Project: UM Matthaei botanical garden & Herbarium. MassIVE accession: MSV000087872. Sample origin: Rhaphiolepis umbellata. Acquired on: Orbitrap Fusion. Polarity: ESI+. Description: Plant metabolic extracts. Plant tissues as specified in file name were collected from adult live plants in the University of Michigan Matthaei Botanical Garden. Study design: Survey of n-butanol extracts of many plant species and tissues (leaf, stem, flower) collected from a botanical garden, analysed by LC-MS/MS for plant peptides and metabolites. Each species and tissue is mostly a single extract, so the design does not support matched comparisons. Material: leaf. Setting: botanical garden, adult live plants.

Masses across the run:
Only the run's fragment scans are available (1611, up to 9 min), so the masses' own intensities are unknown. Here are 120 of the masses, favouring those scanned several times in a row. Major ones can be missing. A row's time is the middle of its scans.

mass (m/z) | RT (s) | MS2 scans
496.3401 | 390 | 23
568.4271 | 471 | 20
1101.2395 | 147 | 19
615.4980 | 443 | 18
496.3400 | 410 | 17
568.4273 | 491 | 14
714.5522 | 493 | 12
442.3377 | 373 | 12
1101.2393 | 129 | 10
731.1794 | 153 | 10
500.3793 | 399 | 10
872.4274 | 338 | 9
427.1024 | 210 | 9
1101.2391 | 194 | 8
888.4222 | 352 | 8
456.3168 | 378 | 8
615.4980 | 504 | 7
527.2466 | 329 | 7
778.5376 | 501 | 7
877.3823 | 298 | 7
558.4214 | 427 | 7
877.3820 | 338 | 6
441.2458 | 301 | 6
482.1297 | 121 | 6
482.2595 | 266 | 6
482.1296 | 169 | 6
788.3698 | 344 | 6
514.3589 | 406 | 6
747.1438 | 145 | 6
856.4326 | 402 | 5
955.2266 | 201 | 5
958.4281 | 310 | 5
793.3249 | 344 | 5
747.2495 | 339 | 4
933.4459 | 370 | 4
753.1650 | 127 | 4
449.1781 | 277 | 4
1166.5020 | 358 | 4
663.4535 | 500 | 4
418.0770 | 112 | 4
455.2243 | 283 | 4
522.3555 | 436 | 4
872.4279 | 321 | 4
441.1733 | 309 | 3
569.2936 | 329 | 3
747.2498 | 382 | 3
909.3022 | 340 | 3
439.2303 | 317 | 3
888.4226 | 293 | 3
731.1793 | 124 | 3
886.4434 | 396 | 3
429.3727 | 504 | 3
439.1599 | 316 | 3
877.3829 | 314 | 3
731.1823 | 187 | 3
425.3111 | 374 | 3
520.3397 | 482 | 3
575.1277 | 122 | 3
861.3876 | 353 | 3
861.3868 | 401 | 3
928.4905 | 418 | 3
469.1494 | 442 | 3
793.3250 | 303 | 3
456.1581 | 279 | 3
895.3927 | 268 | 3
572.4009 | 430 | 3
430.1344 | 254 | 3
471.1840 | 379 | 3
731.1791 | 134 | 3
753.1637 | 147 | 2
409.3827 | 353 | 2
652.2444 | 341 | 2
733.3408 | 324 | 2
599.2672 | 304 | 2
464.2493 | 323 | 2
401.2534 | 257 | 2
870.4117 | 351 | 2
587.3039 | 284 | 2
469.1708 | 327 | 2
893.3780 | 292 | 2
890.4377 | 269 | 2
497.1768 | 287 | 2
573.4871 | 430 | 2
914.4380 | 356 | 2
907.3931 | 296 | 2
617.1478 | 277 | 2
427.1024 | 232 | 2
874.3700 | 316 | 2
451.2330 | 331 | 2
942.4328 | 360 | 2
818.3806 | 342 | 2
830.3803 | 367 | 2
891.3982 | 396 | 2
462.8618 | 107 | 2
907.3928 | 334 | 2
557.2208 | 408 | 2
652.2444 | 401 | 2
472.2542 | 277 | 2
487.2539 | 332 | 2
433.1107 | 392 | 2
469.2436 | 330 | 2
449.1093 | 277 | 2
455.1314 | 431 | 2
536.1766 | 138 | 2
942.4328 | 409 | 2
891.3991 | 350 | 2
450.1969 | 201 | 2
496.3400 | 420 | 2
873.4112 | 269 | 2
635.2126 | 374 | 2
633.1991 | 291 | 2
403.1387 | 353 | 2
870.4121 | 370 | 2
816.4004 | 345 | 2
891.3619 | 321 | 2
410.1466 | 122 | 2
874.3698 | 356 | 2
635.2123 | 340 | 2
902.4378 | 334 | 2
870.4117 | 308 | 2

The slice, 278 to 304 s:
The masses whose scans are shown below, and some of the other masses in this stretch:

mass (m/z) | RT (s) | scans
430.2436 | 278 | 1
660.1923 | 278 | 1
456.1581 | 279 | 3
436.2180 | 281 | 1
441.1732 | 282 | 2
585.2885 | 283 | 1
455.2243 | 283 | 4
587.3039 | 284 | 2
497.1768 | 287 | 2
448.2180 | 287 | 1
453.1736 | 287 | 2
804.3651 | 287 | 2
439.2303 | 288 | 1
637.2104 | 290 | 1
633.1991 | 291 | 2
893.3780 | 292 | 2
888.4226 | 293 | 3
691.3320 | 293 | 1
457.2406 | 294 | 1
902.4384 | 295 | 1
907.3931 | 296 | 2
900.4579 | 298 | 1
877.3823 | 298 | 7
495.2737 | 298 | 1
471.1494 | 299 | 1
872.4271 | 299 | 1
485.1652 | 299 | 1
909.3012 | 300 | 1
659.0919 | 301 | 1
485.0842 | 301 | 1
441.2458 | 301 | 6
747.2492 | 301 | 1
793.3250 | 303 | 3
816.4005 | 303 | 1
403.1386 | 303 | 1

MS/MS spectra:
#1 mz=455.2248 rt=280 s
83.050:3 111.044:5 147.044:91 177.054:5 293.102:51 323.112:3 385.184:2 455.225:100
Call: Ranked ion formulas (unconfirmed): C21H36NaO9+ 0.55. If right, neutral C21H36O9, [M+Na]+. Assuming C21H36NaO9+: fragment formulas: 293.102 C13H18NaO6+, 177.054 C10H9O3+, 147.044 C9H7O2+, 111.044 C6H7O2+.

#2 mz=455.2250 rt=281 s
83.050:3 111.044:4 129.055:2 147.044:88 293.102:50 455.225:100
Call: Ranked ion formulas (unconfirmed): C21H36NaO9+ 0.31.

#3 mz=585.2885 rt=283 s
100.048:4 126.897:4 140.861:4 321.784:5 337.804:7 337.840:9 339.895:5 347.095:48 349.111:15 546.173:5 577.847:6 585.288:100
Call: Ion formula probably C27H46NaO12+.
Peak formulas, by exact mass: m/z 347.095 C12H20NaO10+ | m/z 349.111 C12H22NaO10+ | m/z 585.288 C27H46NaO12+ (precursor)

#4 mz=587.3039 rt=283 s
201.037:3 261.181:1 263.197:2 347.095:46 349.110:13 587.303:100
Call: Likely formula C27H48O12 ([M+Na]+, ion C27H48NaO12+).
Peak formulas, by exact mass: m/z 201.037 C6H10NaO6+ | m/z 347.095 C12H20NaO10+ | m/z 349.110 C12H22NaO10+ | m/z 587.303 C27H48NaO12+ (precursor)

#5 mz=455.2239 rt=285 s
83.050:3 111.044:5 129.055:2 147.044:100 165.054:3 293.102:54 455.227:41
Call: Ranked ion formulas (unconfirmed): C27H35O4S+ 0.08.

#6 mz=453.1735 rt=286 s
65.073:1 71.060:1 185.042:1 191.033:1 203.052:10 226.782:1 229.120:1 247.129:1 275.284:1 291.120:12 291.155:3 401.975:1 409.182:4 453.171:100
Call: Not annotated.

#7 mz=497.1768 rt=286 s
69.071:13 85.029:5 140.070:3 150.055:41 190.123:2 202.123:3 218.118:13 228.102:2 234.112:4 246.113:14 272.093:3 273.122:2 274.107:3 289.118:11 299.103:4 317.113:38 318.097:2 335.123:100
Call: Likely formula C22H28N2O11 ([M+H]+, ion C22H29N2O11+).
Peak formulas, by exact mass: m/z 69.071 C5H9+ | m/z 85.029 C4H5O2+ | m/z 150.055 C8H8NO2+ | m/z 218.118 C13H16NO2+ | m/z 246.113 C14H16NO3+ | m/z 289.118 C15H17N2O4+ | m/z 299.103 C16H15N2O4+ | m/z 317.113 C16H17N2O5+ | m/z 335.123 C16H19N2O6+

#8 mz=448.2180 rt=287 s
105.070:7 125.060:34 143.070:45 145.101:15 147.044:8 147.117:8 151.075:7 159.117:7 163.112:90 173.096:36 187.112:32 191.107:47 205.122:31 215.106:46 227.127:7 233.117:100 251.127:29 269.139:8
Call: Likely formula C20H30O10 ([M+NH4]+, ion C20H34NO10+).
Structure candidates for C20H30O10 [M+NH4]+, most likely first: 41% CC(C=CC(=O)O)=CC=CCC(OC1OC(CO)C(O)C(O)C1O)C(C)CC(=O)O | 59% not listed
Peak formulas, by exact mass: m/z 105.070 C8H9+ | m/z 125.060 C7H9O2+ | m/z 143.070 C7H11O3+ | m/z 145.101 C11H13+ | m/z 147.044 C9H7O2+ | m/z 147.117 C11H15+ | m/z 151.075 C9H11O2+ | m/z 159.117 C12H15+ | m/z 163.112 C11H15O+ | m/z 173.096 C12H13O+ | m/z 187.112 C13H15O+ | m/z 191.107 C12H15O2+ | m/z 205.122 C13H17O2+ | m/z 215.106 C14H15O2+ | m/z 227.127 C12H19O4+ | m/z 233.117 C14H17O3+ | m/z 251.127 C14H19O4+ | m/z 269.139 C14H21O5+

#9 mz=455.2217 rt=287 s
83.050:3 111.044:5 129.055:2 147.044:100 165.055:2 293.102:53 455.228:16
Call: Ranked ion formulas (unconfirmed): C22H35N2O6S+ 0.23.

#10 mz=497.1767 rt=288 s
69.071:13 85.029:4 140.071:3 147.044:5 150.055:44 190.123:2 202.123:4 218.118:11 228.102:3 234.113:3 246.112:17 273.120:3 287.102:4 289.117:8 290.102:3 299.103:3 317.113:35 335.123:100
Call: Likely formula C22H28N2O11 ([M+H]+, ion C22H29N2O11+).
Peak formulas, by exact mass: m/z 69.071 C5H9+ | m/z 147.044 C9H7O2+ | m/z 150.055 C8H8NO2+ | m/z 202.123 C13H16NO+ | m/z 218.118 C13H16NO2+ | m/z 246.112 C14H16NO3+ | m/z 287.102 C15H15N2O4+ | m/z 317.113 C16H17N2O5+ | m/z 335.123 C16H19N2O6+

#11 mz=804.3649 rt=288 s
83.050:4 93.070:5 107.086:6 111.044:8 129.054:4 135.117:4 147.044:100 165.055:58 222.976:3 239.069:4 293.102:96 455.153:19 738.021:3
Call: Low-mass fragments fit 111.044 C6H7O2+, 107.086 C8H11+.

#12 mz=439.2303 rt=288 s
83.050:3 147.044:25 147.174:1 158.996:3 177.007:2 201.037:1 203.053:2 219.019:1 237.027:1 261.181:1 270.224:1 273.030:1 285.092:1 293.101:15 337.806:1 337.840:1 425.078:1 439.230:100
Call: Ion formula probably C21H36NaO8+. This scan alone may not settle the call.
Peak formulas, by exact mass: m/z 83.050 C5H7O+ | m/z 147.044 C9H7O2+ | m/z 201.037 C6H10NaO6+ | m/z 203.053 C6H12NaO6+ | m/z 293.101 C13H18NaO6+ | m/z 439.230 C21H36NaO8+ (precursor)

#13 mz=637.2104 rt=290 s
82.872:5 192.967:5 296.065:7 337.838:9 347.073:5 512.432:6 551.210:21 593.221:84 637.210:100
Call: Ion formula probably C28H38NaO15+.
Peak formulas, by exact mass: m/z 347.073 C15H16NaO8+ | m/z 551.210 C25H36NaO12+ (C3H2O3 lost) | m/z 593.221 C27H38NaO13+ (CO2 lost) | m/z 637.210 C28H38NaO15+ (precursor)

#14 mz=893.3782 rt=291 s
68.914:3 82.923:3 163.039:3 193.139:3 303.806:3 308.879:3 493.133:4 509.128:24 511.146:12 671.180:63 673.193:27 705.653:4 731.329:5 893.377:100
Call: Ion formula probably C42H62NaO19+.
Peak formulas, by exact mass: m/z 163.039 C9H7O3+ | m/z 671.180 C27H36NaO18+ | m/z 893.377 C42H62NaO19+ (precursor)

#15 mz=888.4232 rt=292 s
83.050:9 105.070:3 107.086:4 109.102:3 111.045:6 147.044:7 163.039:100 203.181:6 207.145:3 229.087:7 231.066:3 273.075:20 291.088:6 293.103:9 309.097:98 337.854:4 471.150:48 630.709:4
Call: Ion formula probably C42H66NO19+.
Peak formulas, by exact mass: m/z 83.050 C5H7O+ | m/z 111.045 C6H7O2+ | m/z 147.044 C9H7O2+ | m/z 163.039 C9H7O3+ | m/z 203.181 C15H23+ | m/z 229.087 C14H13O3+ | m/z 273.075 C15H13O5+ | m/z 291.088 C15H15O6+ | m/z 293.103 C15H17O6+ | m/z 309.097 C15H17O7+ | m/z 471.150 C21H27O12+

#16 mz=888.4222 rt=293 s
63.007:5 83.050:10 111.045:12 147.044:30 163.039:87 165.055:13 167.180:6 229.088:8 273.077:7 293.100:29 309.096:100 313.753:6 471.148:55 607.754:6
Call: Ion formula probably C42H66NO19+.
Peak formulas, by exact mass: m/z 63.007 CH3O3+ | m/z 83.050 C5H7O+ | m/z 111.045 C6H7O2+ | m/z 147.044 C9H7O2+ | m/z 163.039 C9H7O3+ | m/z 165.055 C9H9O3+ | m/z 167.180 C12H23+ | m/z 273.077 C15H13O5+ | m/z 309.096 C15H17O7+ | m/z 471.148 C31H21NO4+•

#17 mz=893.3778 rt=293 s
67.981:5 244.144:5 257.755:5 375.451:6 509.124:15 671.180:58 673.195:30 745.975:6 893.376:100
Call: Ion formula probably C42H62NaO19+.
Peak formulas, by exact mass: m/z 673.195 C27H38NaO18+ | m/z 893.376 C42H62NaO19+ (precursor)

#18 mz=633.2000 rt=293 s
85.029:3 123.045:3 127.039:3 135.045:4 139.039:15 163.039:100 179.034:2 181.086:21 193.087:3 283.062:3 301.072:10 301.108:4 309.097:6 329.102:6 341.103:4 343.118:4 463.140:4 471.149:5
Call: Likely formula C34H32O12 ([M+H]+, ion C34H33O12+).
Peak formulas, by exact mass: m/z 139.039 C7H7O3+ | m/z 163.039 C9H7O3+ | m/z 181.086 C10H13O3+ | m/z 301.072 C16H13O6+ | m/z 309.097 C15H17O7+ | m/z 329.102 C18H17O6+ | m/z 341.103 C19H17O6+ | m/z 343.118 C19H19O6+

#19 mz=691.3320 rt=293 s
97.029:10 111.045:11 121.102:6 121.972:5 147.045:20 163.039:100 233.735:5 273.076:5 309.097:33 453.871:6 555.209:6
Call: Ion formula probably C33H55O13S+. This scan alone may not settle the call.
Peak formulas, by exact mass: m/z 97.029 C5H5O2+ | m/z 111.045 C6H7O2+ | m/z 121.102 C9H13+ | m/z 147.045 C9H7O2+ | m/z 163.039 C9H7O3+ | m/z 273.076 C15H13O5+ | m/z 309.097 C15H17O7+ | m/z 555.209 C23H39O13S+

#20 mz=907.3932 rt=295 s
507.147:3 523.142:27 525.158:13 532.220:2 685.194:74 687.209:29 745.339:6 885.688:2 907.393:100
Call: Likely formula C43H64O19 ([M+Na]+, ion C43H64NaO19+).
Peak formulas, by exact mass: m/z 507.147 C22H28NaO12+ | m/z 523.142 C22H28NaO13+ | m/z 525.158 C22H30NaO13+ | m/z 685.194 C28H38NaO18+ | m/z 687.209 C28H40NaO18+ | m/z 745.339 C37H54NaO14+ | m/z 907.393 C43H64NaO19+ (precursor)

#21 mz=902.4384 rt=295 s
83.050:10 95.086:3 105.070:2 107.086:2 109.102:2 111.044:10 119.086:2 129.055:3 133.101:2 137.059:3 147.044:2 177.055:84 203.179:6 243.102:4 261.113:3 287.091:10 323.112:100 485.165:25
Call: Comes out with scan 20, and together they fit one molecule, C43H64O19, as [M+Na]+ there and [M+NH4]+ here. The ion is then C43H68NO19+.
Peak formulas, by exact mass: m/z 83.050 C5H7O+ | m/z 111.044 C6H7O2+ | m/z 177.055 C10H9O3+ | m/z 203.179 C15H23+ | m/z 243.102 C15H15O3+ | m/z 287.091 C16H15O5+ | m/z 323.112 C16H19O7+ | m/z 485.165 C22H29O12+

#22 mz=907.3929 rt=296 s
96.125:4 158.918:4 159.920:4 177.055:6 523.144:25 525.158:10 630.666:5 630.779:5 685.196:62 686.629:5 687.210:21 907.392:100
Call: Likely formula C43H64O19 ([M+Na]+, ion C43H64NaO19+).
Peak formulas, by exact mass: m/z 177.055 C10H9O3+ | m/z 525.158 C22H30NaO13+ | m/z 687.210 C28H40NaO18+ | m/z 907.392 C43H64NaO19+ (precursor)

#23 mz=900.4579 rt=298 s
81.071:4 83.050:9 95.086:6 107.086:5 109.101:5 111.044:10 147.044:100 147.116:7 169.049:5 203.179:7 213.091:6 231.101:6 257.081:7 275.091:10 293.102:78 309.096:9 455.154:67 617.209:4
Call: Ion formula probably C44H70NO18+.
Peak formulas, by exact mass: m/z 83.050 C5H7O+ | m/z 95.086 C7H11+ | m/z 107.086 C8H11+ | m/z 109.101 C8H13+ | m/z 111.044 C6H7O2+ | m/z 147.044 C9H7O2+ | m/z 147.116 C11H15+ | m/z 169.049 C8H9O4+ | m/z 203.179 C15H23+ | m/z 213.091 C14H13O2+ | m/z 231.101 C14H15O3+ | m/z 257.081 C15H13O4+ | m/z 275.091 C15H15O5+ | m/z 293.102 C15H17O6+ | m/z 309.096 C15H17O7+ | m/z 455.154 C21H27O11+

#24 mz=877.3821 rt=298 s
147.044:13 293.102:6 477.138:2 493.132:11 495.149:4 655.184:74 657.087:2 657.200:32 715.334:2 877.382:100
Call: Likely formula C42H62O18 ([M+Na]+, ion C42H62NaO18+). Likely class: Prenol lipids.
Peak formulas, by exact mass: m/z 147.044 C9H7O2+ | m/z 293.102 C15H17O6+ | m/z 493.132 C21H26NaO12+ | m/z 655.184 C27H36NaO17+ | m/z 657.200 C27H38NaO17+ | m/z 877.382 C42H62NaO18+ (precursor)

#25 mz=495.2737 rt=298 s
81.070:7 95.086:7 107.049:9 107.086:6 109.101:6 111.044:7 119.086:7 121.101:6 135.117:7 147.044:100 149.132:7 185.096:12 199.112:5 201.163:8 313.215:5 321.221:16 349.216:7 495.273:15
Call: Ion formula probably C30H39O6+.
Peak formulas, by exact mass: m/z 81.070 C6H9+ | m/z 95.086 C7H11+ | m/z 107.049 C7H7O+ | m/z 107.086 C8H11+ | m/z 109.101 C8H13+ | m/z 111.044 C6H7O2+ | m/z 119.086 C9H11+ | m/z 121.101 C9H13+ | m/z 135.117 C10H15+ | m/z 147.044 C9H7O2+ | m/z 149.132 C11H17+ | m/z 185.096 C13H13O+ | m/z 199.112 C14H15O+ | m/z 201.163 C15H21+ | m/z 321.221 C23H29O+ | m/z 349.216 C24H29O2+ | m/z 495.273 C30H39O6+ (precursor)

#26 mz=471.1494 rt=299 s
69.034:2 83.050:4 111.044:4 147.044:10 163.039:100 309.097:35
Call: Ion formula probably C21H27O12+.
Peak formulas, by exact mass: m/z 111.044 C6H7O2+ | m/z 147.044 C9H7O2+ | m/z 163.039 C9H7O3+ | m/z 309.097 C15H17O7+

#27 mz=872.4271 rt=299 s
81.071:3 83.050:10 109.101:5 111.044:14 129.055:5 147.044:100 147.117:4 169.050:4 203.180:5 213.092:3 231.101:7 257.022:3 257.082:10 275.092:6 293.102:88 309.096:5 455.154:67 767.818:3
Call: Comes out with scan 24, and together they fit one molecule, C42H62O18, as [M+Na]+ there and [M+NH4]+ here. That would make the ion C42H66NO18+.
Peak formulas, by exact mass: m/z 83.050 C5H7O+ | m/z 109.101 C8H13+ | m/z 111.044 C6H7O2+ | m/z 129.055 C6H9O3+ | m/z 147.044 C9H7O2+ | m/z 203.180 C15H23+ | m/z 231.101 C14H15O3+ | m/z 257.082 C15H13O4+ | m/z 275.092 C15H15O5+ | m/z 293.102 C15H17O6+ | m/z 455.154 C21H27O11+

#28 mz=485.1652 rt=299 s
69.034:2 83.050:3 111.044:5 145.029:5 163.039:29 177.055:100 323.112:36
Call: Ion formula C22H29O12+; adduct and structure open.
Peak formulas, by exact mass: m/z 111.044 C6H7O2+ | m/z 145.029 C9H5O2+ | m/z 163.039 C9H7O3+ | m/z 177.055 C10H9O3+ | m/z 323.112 C16H19O7+

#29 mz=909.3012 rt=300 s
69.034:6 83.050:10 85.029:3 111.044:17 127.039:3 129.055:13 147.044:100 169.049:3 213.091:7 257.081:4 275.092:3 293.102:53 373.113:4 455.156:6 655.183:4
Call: Ion formula probably C42H53O22+.
Peak formulas, by exact mass: m/z 69.034 C4H5O+ | m/z 83.050 C5H7O+ | m/z 111.044 C6H7O2+ | m/z 129.055 C6H9O3+ | m/z 147.044 C9H7O2+ | m/z 213.091 C14H13O2+ | m/z 293.102 C15H17O6+ | m/z 373.113 C16H21O10+ | m/z 455.156 C21H27O11+

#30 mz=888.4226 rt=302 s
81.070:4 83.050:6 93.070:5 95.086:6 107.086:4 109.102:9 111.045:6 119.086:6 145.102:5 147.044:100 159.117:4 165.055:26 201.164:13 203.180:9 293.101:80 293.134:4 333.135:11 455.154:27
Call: Likely formula C42H62O19 ([M+NH4]+, ion C42H66NO19+).
Peak formulas, by exact mass: m/z 81.070 C6H9+ | m/z 83.050 C5H7O+ | m/z 93.070 C7H9+ | m/z 95.086 C7H11+ | m/z 107.086 C8H11+ | m/z 109.102 C8H13+ | m/z 111.045 C6H7O2+ | m/z 119.086 C9H11+ | m/z 145.102 C11H13+ | m/z 147.044 C9H7O2+ | m/z 159.117 C12H15+ | m/z 165.055 C9H9O3+ | m/z 201.164 C15H21+ | m/z 203.180 C15H23+ | m/z 293.101 C15H17O6+ | m/z 293.134 C23H17+ | m/z 333.135 C18H21O6+ | m/z 455.154 C21H27O11+

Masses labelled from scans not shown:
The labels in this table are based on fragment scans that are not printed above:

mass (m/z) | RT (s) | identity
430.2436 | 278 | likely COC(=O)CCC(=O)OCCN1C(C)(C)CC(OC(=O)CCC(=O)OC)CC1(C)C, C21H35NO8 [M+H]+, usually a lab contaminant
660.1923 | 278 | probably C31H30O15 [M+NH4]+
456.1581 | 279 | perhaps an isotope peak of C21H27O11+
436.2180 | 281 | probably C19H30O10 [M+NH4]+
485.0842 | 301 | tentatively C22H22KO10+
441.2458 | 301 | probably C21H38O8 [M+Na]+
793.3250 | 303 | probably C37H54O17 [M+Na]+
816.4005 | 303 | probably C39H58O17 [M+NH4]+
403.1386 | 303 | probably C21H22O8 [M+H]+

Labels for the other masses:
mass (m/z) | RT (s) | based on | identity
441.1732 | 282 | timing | probably [M+Na]+ of the molecule that gives 436.2180 (C19H30O10)
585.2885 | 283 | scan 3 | tentatively C27H46NaO12+
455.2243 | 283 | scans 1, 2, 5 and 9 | unlabelled
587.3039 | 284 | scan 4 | probably C27H48O12 [M+Na]+
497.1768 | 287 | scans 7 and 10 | probably C22H28N2O11 [M+H]+
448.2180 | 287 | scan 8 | probably C20H30O10 [M+NH4]+
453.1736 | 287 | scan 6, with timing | probably [M+Na]+ of the molecule that gives 448.2180 (C20H30O10)
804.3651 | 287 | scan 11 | unlabelled
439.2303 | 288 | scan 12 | tentatively C21H36NaO8+
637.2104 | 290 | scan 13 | tentatively C28H38NaO15+
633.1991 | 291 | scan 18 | probably C34H32O12 [M+H]+
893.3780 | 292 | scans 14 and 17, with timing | probably [M+Na]+ of the molecule that gives 888.4226 (C42H62O19)
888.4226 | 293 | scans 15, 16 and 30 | probably C42H62O19 [M+NH4]+
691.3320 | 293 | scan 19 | tentatively C33H55O13S+
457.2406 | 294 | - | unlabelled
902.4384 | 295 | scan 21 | probably C43H64O19 [M+NH4]+
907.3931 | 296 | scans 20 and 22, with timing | probably [M+Na]+ of the molecule that gives 902.4384 (C43H64O19)
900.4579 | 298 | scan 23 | tentatively C44H70NO18+
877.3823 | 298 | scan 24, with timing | probably [M+Na]+ of the molecule that gives 872.4271 (C42H62O18)
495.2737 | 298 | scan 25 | tentatively C30H39O6+
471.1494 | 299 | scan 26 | tentatively C21H27O12+
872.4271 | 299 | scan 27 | probably C42H62O18 [M+NH4]+
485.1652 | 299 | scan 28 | C22H29O12+
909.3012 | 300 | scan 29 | tentatively C42H53O22+
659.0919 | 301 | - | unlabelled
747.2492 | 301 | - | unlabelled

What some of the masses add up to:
- At 281 s, 2 masses probably come from one molecule, C19H30O10: 436.2180 [M+NH4]+ and 441.1732 [M+Na]+.
- At 287 s, 2 masses probably come from one molecule, C20H30O10: 448.2180 [M+NH4]+ and 453.1736 [M+Na]+.
- At 293 s, 2 masses probably come from one molecule, C42H62O19: 888.4226 [M+NH4]+ and 893.3780 [M+Na]+.
- At 295 s, 2 masses probably come from one molecule, C43H64O19: 902.4384 [M+NH4]+ and 907.3931 [M+Na]+.
- At 299 s, 2 masses probably come from one molecule, C42H62O18: 872.4271 [M+NH4]+ and 877.3823 [M+Na]+.